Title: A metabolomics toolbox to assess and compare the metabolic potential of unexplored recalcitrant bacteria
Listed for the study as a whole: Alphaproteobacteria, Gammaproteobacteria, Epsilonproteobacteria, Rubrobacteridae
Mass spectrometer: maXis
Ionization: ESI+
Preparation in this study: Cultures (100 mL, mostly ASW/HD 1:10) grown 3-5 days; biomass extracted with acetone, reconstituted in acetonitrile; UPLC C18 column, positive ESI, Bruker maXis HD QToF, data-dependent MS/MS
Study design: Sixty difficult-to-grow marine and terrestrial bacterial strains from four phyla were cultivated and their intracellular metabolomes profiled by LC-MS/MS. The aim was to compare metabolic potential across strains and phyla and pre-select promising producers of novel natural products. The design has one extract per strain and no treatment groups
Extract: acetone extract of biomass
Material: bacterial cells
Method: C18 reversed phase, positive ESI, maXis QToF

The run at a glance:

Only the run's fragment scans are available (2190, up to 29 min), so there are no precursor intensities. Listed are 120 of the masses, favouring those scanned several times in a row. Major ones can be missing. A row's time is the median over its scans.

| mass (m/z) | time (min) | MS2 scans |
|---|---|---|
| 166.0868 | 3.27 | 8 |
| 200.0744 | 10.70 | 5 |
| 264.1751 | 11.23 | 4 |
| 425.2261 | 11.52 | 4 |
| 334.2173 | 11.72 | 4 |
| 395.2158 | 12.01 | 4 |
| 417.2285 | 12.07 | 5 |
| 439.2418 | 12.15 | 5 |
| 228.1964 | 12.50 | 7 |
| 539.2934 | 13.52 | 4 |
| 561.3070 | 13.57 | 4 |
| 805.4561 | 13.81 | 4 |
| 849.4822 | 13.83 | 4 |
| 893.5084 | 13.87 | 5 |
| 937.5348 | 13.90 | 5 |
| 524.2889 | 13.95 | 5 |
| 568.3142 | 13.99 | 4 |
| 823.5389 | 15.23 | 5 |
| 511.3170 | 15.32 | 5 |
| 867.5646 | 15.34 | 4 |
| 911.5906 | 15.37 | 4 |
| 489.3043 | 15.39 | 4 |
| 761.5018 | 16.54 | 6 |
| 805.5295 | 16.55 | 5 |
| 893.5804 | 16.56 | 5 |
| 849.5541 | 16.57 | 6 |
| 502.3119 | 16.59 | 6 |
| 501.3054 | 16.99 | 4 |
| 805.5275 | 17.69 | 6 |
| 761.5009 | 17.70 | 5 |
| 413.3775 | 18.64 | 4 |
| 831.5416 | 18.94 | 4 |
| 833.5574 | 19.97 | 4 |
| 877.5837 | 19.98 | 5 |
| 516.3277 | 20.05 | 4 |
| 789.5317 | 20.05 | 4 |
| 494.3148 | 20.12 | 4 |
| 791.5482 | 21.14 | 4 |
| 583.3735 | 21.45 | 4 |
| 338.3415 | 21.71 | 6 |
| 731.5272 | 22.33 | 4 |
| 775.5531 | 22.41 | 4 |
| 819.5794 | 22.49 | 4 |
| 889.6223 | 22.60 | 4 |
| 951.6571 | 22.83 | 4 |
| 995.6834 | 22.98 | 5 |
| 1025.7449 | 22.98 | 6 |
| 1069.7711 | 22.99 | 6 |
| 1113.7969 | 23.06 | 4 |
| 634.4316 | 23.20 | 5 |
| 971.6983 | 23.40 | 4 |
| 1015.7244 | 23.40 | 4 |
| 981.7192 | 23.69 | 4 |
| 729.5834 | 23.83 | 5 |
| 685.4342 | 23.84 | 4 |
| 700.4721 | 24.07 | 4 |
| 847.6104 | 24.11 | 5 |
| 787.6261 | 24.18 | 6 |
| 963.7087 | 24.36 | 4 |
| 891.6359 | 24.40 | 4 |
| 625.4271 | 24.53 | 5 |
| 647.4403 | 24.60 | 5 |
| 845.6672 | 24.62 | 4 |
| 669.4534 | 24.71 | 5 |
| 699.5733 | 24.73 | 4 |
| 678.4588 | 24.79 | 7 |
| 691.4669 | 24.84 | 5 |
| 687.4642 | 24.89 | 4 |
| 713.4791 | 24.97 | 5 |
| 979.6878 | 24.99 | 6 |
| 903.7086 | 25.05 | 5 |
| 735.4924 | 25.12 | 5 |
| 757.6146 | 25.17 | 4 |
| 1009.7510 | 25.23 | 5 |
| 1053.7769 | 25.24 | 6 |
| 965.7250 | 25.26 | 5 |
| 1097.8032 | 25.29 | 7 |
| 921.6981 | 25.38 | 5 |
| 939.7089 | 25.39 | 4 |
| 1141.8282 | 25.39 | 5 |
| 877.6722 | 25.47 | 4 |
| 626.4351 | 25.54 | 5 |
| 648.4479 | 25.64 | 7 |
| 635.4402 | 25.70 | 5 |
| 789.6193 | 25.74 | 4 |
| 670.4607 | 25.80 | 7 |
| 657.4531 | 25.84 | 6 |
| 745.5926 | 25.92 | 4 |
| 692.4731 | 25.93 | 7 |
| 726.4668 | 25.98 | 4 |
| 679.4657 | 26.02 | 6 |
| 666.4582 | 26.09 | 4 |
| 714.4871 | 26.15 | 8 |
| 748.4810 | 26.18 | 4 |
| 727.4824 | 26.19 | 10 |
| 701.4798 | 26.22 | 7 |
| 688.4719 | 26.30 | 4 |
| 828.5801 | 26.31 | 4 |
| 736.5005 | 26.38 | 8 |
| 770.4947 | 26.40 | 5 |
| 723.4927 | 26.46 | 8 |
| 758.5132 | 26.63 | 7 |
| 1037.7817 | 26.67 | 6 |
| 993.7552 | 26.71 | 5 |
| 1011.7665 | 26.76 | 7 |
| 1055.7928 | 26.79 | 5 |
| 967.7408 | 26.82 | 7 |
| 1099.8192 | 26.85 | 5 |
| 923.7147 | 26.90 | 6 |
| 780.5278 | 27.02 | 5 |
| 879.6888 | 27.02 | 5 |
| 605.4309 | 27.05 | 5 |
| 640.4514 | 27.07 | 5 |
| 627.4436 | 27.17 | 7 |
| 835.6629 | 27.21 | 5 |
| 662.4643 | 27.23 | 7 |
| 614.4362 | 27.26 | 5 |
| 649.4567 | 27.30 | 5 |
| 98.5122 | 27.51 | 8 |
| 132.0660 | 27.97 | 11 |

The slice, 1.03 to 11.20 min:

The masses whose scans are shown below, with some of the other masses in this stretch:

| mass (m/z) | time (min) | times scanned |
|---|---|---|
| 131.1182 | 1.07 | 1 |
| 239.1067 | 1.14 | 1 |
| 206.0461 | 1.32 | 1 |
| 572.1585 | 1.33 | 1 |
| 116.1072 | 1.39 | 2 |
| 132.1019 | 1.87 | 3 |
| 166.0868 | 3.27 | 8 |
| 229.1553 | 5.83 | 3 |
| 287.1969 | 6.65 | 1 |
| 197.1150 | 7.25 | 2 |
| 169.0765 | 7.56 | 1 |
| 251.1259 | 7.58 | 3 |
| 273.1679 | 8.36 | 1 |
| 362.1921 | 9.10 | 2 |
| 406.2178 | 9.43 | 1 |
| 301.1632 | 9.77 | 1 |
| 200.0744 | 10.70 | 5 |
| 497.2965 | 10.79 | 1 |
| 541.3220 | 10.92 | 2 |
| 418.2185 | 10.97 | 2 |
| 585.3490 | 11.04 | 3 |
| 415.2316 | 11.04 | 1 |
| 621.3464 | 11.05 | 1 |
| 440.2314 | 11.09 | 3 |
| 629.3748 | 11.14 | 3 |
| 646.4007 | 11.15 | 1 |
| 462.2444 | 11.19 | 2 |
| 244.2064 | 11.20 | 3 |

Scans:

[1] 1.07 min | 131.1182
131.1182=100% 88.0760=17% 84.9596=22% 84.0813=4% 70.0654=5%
Composition C6H15N2O+; not identified further.
Fragment ions: 70.0654: C4H8N+ (loss of C2H7NO); 84.0813: C5H10N+ (loss of CH5NO); 88.0760: C4H10NO+ (loss of C2H5N); 131.1182: precursor

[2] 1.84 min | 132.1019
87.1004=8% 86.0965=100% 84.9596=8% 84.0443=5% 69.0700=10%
[M+H]+ of C6H13NO2; a weak lead is Leucine, CC(C)CC(N)C(=O)O or something close to it. Class: Carboxylic acids and derivatives.
Fragment ions: 69.0700: C5H9+ (loss of CH5NO2); 84.0443: C4H6NO+; 86.0965: C5H12N+ (loss of CH2O2)

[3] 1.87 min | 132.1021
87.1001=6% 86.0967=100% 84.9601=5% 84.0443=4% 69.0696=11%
[M+H]+ of C6H13NO2; a weak lead is Leucine, CC(C)CC(N)C(=O)O or something close to it. Class: Carboxylic acids and derivatives.
Fragment ions: 69.0696: C5H9+ (loss of CH5NO2); 86.0967: C5H12N+ (loss of CH2O2)

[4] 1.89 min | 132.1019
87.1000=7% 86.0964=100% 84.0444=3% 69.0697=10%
[M+H]+ of C6H13NO2; a weak lead is Leucine, CC(C)CC(N)C(=O)O or something close to it. Class: Carboxylic acids and derivatives.
Fragment ions: 69.0697: C5H9+ (loss of CH5NO2); 86.0964: C5H12N+ (loss of CH2O2)

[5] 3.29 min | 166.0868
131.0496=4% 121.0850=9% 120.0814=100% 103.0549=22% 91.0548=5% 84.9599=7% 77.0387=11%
Phenylalanine, NC(Cc1ccccc1)C(=O)O; C9H11NO2, [M+H]+. No standard was run.
Fragment ions: 77.0387: C6H5+ phenyl; 91.0548: C7H7+ benzyl/tropylium; 103.0549: C8H7+ (loss of CH5NO2); 120.0814: C8H10N+ phenylalanine immonium
Structure candidates for C9H11NO2 [M+H]+, most likely first: Phenylalanine, NC(Cc1ccccc1)C(=O)O: 0.93; other: 0.07

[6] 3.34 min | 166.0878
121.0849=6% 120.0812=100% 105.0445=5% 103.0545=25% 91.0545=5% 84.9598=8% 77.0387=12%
Precursor loses CH2O2 to 120.0812. Small ions: 120.0812 C8H10N+, 103.0545 C8H7+, 77.0387 C6H5+. Possible markers: 120.0812 (phenylalanine immonium). No confident formula. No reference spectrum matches.

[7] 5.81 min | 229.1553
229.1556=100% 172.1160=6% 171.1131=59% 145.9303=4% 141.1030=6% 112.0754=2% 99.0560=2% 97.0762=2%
Formula candidates: C11H21N2O3+, score 0.73. If right, neutral C11H20N2O3, [M+H]+. Assuming C11H21N2O3+: assigned product ions: 171.1131 C8H15N2O2+, 141.1030 C7H13N2O+, 99.0560 C4H7N2O+, 97.0762 C5H9N2+. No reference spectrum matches.

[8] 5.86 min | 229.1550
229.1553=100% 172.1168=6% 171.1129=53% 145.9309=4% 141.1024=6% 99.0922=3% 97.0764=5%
Formula candidates: C11H21N2O3+, score 0.68. If right, neutral C11H20N2O3, [M+H]+. Assuming C11H21N2O3+: fragments: 171.1129 C8H15N2O2+, 141.1024 C7H13N2O+, 99.0922 C5H11N2+, 97.0764 C5H9N2+. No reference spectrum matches.

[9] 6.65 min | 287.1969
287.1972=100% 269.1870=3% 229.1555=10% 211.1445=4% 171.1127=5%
Ion C14H27N2O4+, likely [M+H]+ of C14H26N2O4; structure open.
Fragment ions: 171.1127: C8H15N2O2+; 211.1445: C11H19N2O2+ (loss of C3H8O2); 229.1555: C11H21N2O3+ (loss of C3H6O); 269.1870: C14H25N2O3+ (loss of H2O); 287.1972: precursor

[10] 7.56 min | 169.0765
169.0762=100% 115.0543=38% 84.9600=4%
Ion C11H9N2+, likely [M+H]+ of C11H8N2; structure open.
Fragment ions: 115.0543: C9H7+ (loss of C2H2N2); 169.0762: precursor
Structure candidates for C11H8N2 [M+H]+, most likely first: Norharman, c1ccc2c(c1)[nH]c1cnccc12: 0.11; other: 0.89

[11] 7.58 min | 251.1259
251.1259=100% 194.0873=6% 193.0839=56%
Ion C12H20NaO4+, likely [M+Na]+ of C12H20O4; structure open.
Fragment ions: 193.0839: C9H14NaO3+ (loss of C3H6O); 251.1259: precursor

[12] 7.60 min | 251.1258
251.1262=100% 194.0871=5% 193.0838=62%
Ion C12H20NaO4+, likely [M+Na]+ of C12H20O4; structure open.
Fragment ions: 193.0838: C9H14NaO3+ (loss of C3H6O); 251.1262: precursor

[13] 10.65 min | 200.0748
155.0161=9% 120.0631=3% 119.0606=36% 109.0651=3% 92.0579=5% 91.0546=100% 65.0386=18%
Composition C9H14NO2S+; not identified further. Class: Benzene and substituted derivatives.
Fragment ions: 65.0386: C5H5+; 91.0546: C7H7+; 155.0161: C7H7O2S+ (loss of C2H7N)

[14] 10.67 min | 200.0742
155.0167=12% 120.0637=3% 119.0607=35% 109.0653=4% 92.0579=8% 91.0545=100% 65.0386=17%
Composition C9H14NO2S+; not identified further. Class: Benzene and substituted derivatives.
Fragment ions: 65.0386: C5H5+; 91.0545: C7H7+; 155.0167: C7H7O2S+ (loss of C2H7N)

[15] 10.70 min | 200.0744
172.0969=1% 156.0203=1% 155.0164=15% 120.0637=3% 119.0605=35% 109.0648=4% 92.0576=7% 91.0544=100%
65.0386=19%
Composition C9H14NO2S+; not identified further. Class: Benzene and substituted derivatives.
Fragment ions: 65.0386: C5H5+; 91.0544: C7H7+; 155.0164: C7H7O2S+ (loss of C2H7N)

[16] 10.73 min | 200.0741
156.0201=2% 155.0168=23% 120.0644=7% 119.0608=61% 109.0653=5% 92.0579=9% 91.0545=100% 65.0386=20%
Composition C9H14NO2S+; not identified further. Class: Benzene and substituted derivatives.
Fragment ions: 65.0386: C5H5+; 91.0545: C7H7+; 109.0653: C7H9O+ (loss of C2H5NOS); 155.0168: C7H7O2S+ (loss of C2H7N)

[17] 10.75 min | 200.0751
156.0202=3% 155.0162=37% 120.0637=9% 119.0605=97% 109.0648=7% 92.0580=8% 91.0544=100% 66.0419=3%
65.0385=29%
Composition C9H14NO2S+; not identified further. Class: Benzene and substituted derivatives.
Fragment ions: 65.0385: C5H5+; 91.0544: C7H7+; 109.0648: C7H9O+ (loss of C2H5NOS); 155.0162: C7H7O2S+ (loss of C2H7N)

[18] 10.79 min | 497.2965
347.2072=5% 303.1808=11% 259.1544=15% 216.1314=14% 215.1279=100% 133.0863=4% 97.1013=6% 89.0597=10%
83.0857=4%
Ion C23H45O11+, likely [M+H]+ of C23H44O11; structure open.
Fragment ions: 89.0597: C4H9O2+; 97.1013: C7H13+; 133.0863: C6H13O3+; 215.1279: C11H19O4+; 259.1544: C13H23O5+; 303.1808: C15H27O6+; 347.2072: C17H31O7+
Structure candidates for C23H44O11 [M+H]+, most likely first: O=C(CCCCCCCC(=O)OCCOCCOCCOCCO)OCCOCCOCCO (in silico): 0.08; O=C(O)CCCCCCCC(=O)OCCOCCOCCOCCOCCOCCOCCO (in silico): 0.05; other: 0.87

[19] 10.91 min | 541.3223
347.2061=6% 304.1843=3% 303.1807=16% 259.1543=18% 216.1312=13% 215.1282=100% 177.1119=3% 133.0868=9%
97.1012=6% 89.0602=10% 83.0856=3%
Ion C25H49O12+, likely [M+H]+ of C25H48O12; structure open.
Fragment ions: 89.0602: C4H9O2+; 97.1012: C7H13+; 133.0868: C6H13O3+; 215.1282: C11H19O4+; 259.1543: C13H23O5+; 303.1807: C15H27O6+; 347.2061: C17H31O7+
Structure candidates for C25H48O12 [M+H]+, most likely first: O=C(CCCCCCCC(=O)OCCOCCOCCOCCO)OCCOCCOCCOCCO (in silico): 0.09; O=C(O)CCCCCCCC(=O)OCCOCCOCCOCCOCCOCCOCCOCCO (in silico): 0.07; other: 0.84

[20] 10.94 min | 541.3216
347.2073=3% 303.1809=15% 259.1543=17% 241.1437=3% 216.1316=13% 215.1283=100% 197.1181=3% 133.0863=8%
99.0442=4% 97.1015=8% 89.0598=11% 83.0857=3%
Ion C25H49O12+, likely [M+H]+ of C25H48O12; structure open.
Fragment ions: 89.0598: C4H9O2+; 97.1015: C7H13+; 99.0442: C5H7O2+; 133.0863: C6H13O3+; 215.1283: C11H19O4+; 259.1543: C13H23O5+; 303.1809: C15H27O6+
Structure candidates for C25H48O12 [M+H]+, most likely first: O=C(CCCCCCCC(=O)OCCOCCOCCOCCO)OCCOCCOCCOCCO (in silico): 0.09; O=C(O)CCCCCCCC(=O)OCCOCCOCCOCCOCCOCCOCCOCCO (in silico): 0.07; other: 0.84

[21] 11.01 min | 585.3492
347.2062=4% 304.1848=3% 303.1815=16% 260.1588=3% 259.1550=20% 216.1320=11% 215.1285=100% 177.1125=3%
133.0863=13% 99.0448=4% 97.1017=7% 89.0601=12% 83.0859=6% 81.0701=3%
Ion C27H53O13+, likely [M+H]+ of C27H52O13; structure open.
Fragment ions: 83.0859: C6H11+; 89.0601: C4H9O2+; 97.1017: C7H13+; 133.0863: C6H13O3+; 215.1285: C11H19O4+; 259.1550: C13H23O5+; 303.1815: C15H27O6+; 347.2062: C17H31O7+
Structure candidates for C27H52O13 [M+H]+, most likely first: O=C(O)CCCCCCCC(=O)OCCOCCOCCOCCOCCOCCOCCOCCOCCO (in silico): 0.09; O=C(CCCCCCCC(=O)OCCOCCOCCOCCOCCO)OCCOCCOCCOCCO (in silico): 0.08; other: 0.83

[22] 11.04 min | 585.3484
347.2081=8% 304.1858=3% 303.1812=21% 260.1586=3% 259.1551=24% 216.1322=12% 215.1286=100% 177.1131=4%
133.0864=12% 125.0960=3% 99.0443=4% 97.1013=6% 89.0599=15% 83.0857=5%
Ion C27H53O13+, likely [M+H]+ of C27H52O13; structure open.
Fragment ions: 83.0857: C6H11+; 89.0599: C4H9O2+; 97.1013: C7H13+; 99.0443: C5H7O2+; 133.0864: C6H13O3+; 215.1286: C11H19O4+; 259.1551: C13H23O5+; 303.1812: C15H27O6+; 347.2081: C17H31O7+
Structure candidates for C27H52O13 [M+H]+, most likely first: O=C(O)CCCCCCCC(=O)OCCOCCOCCOCCOCCOCCOCCOCCOCCO (in silico): 0.09; O=C(CCCCCCCC(=O)OCCOCCOCCOCCOCCO)OCCOCCOCCOCCO (in silico): 0.08; other: 0.83

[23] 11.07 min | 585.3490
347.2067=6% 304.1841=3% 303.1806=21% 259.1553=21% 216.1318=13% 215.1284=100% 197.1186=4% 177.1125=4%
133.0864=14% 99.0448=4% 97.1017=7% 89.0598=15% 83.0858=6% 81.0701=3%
Ion C27H53O13+, likely [M+H]+ of C27H52O13; structure open.
Fragment ions: 83.0858: C6H11+; 89.0598: C4H9O2+; 97.1017: C7H13+; 133.0864: C6H13O3+; 177.1125: C8H17O4+; 215.1284: C11H19O4+; 259.1553: C13H23O5+; 303.1806: C15H27O6+; 347.2067: C17H31O7+
Structure candidates for C27H52O13 [M+H]+, most likely first: O=C(O)CCCCCCCC(=O)OCCOCCOCCOCCOCCOCCOCCOCCOCCO (in silico): 0.09; O=C(CCCCCCCC(=O)OCCOCCOCCOCCOCCO)OCCOCCOCCOCCO (in silico): 0.08; other: 0.83

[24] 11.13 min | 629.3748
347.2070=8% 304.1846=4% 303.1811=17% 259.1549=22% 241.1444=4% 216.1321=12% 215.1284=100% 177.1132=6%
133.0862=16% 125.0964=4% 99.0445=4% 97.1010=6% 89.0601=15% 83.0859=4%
Ion C29H57O14+, likely [M+H]+ of C29H56O14; structure open.
Fragment ions: 83.0859: C6H11+; 89.0601: C4H9O2+; 97.1010: C7H13+; 99.0445: C5H7O2+; 125.0964: C8H13O+; 133.0862: C6H13O3+; 177.1132: C8H17O4+; 215.1284: C11H19O4+; 259.1549: C13H23O5+; 303.1811: C15H27O6+; 347.2070: C17H31O7+
Structure candidates for C29H56O14 [M+H]+, most likely first: O=C(O)CCCCCCCC(=O)OCCOCCOCCOCCOCCOCCOCCOCCOCCOCCO (in silico): 0.14; O=C(CCCCCCCC(=O)OCCOCCOCCOCCOCCO)OCCOCCOCCOCCOCCO (in silico): 0.03; O=C(CCCCCCCC(=O)OCCOCCOCCOCCOCCOCCO)OCCOCCOCCOCCO (in silico): 0.03; other: 0.80

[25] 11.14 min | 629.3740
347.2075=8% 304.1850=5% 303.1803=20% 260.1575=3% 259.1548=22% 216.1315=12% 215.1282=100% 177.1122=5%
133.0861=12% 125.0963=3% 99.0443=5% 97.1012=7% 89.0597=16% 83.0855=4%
Ion C29H57O14+, likely [M+H]+ of C29H56O14; structure open.
Fragment ions: 83.0855: C6H11+; 89.0597: C4H9O2+; 97.1012: C7H13+; 99.0443: C5H7O2+; 133.0861: C6H13O3+; 177.1122: C8H17O4+; 215.1282: C11H19O4+; 259.1548: C13H23O5+; 303.1803: C15H27O6+; 347.2075: C17H31O7+
Structure candidates for C29H56O14 [M+H]+, most likely first: O=C(O)CCCCCCCC(=O)OCCOCCOCCOCCOCCOCCOCCOCCOCCOCCO (in silico): 0.14; O=C(CCCCCCCC(=O)OCCOCCOCCOCCOCCO)OCCOCCOCCOCCOCCO (in silico): 0.03; O=C(CCCCCCCC(=O)OCCOCCOCCOCCOCCOCCO)OCCOCCOCCOCCO (in silico): 0.03; other: 0.80

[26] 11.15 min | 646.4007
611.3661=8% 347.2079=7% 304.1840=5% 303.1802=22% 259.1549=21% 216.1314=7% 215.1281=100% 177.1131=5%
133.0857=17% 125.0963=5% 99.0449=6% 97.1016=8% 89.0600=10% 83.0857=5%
Elutes with scan 24, and together they fit one molecule, C29H56O14, as [M+H]+ there and [M+NH4]+ here. The ion is then C29H60NO14+.
Fragment ions: 83.0857: C6H11+; 89.0600: C4H9O2+; 97.1016: C7H13+; 99.0449: C5H7O2+; 125.0963: C8H13O+; 133.0857: C6H13O3+; 177.1131: C8H17O4+; 215.1281: C11H19O4+; 259.1549: C13H23O5+; 303.1802: C15H27O6+; 347.2079: C17H31O7+; 611.3661: C29H55O13+ (loss of H2O + NH3)
Structure candidates for C29H56O14 [M+NH4]+, most likely first: O=C(O)CCCCCCCC(=O)OCCOCCOCCOCCOCCOCCOCCOCCOCCOCCO (in silico): 0.16; other: 0.84

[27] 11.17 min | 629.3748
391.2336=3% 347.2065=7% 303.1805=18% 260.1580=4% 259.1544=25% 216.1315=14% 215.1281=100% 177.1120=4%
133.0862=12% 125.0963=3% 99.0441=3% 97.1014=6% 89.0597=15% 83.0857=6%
Ion C29H57O14+, likely [M+H]+ of C29H56O14; structure open.
Fragment ions: 83.0857: C6H11+; 89.0597: C4H9O2+; 97.1014: C7H13+; 133.0862: C6H13O3+; 177.1120: C8H17O4+; 215.1281: C11H19O4+; 259.1544: C13H23O5+; 303.1805: C15H27O6+; 347.2065: C17H31O7+
Structure candidates for C29H56O14 [M+H]+, most likely first: O=C(O)CCCCCCCC(=O)OCCOCCOCCOCCOCCOCCOCCOCCOCCOCCO (in silico): 0.14; O=C(CCCCCCCC(=O)OCCOCCOCCOCCOCCO)OCCOCCOCCOCCOCCO (in silico): 0.03; O=C(CCCCCCCC(=O)OCCOCCOCCOCCOCCOCCO)OCCOCCOCCOCCO (in silico): 0.03; other: 0.80

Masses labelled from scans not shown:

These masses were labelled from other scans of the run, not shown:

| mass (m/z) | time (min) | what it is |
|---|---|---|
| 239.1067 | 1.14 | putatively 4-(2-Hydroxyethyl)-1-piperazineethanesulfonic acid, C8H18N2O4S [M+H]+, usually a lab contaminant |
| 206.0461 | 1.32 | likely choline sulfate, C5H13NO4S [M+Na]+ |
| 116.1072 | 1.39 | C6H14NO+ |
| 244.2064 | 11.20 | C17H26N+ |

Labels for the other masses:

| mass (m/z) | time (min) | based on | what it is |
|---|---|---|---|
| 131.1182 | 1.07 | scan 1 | C6H15N2O+ |
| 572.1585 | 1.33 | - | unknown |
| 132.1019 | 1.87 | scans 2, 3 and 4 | tentatively Leucine or an isomer, C6H13NO2 [M+H]+ |
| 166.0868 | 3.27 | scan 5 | Phenylalanine, C9H11NO2 [M+H]+ |
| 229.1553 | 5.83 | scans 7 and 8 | unknown |
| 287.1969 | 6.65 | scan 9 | probably C14H26N2O4 [M+H]+ |
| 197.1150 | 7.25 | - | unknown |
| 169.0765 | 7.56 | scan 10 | probably C11H8N2 [M+H]+ |
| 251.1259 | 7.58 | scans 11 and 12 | probably C12H20O4 [M+Na]+ |
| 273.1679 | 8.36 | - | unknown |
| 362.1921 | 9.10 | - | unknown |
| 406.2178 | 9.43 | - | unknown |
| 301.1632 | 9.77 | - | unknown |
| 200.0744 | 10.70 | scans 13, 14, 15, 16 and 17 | C9H14NO2S+ |
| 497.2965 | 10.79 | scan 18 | probably C23H44O11 [M+H]+, in a PEG-type series, so probably a contaminant |
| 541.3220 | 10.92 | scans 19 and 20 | probably C25H48O12 [M+H]+, in a PEG-type series, so probably a contaminant |
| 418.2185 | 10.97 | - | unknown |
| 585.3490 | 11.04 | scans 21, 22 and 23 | probably C27H52O13 [M+H]+, in a PEG-type series, so probably a contaminant |
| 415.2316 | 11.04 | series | likely an ethoxylated polymer, in a series 44.026 Da apart in neutral mass |
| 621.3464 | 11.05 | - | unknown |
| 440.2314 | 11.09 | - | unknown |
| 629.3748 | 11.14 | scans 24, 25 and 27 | probably C29H56O14 [M+H]+, in a PEG-type series, so probably a contaminant |
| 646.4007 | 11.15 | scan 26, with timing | probably [M+NH4]+ of the molecule that gives 629.3748 (C29H56O14), in a PEG-type series, so probably a contaminant |
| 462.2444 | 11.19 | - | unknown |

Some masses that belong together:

- At 11.14 min, 2 masses probably come from one molecule, C29H56O14, in a PEG-type series, so probably a contaminant: 629.3748 [M+H]+ and 646.4007 [M+NH4]+.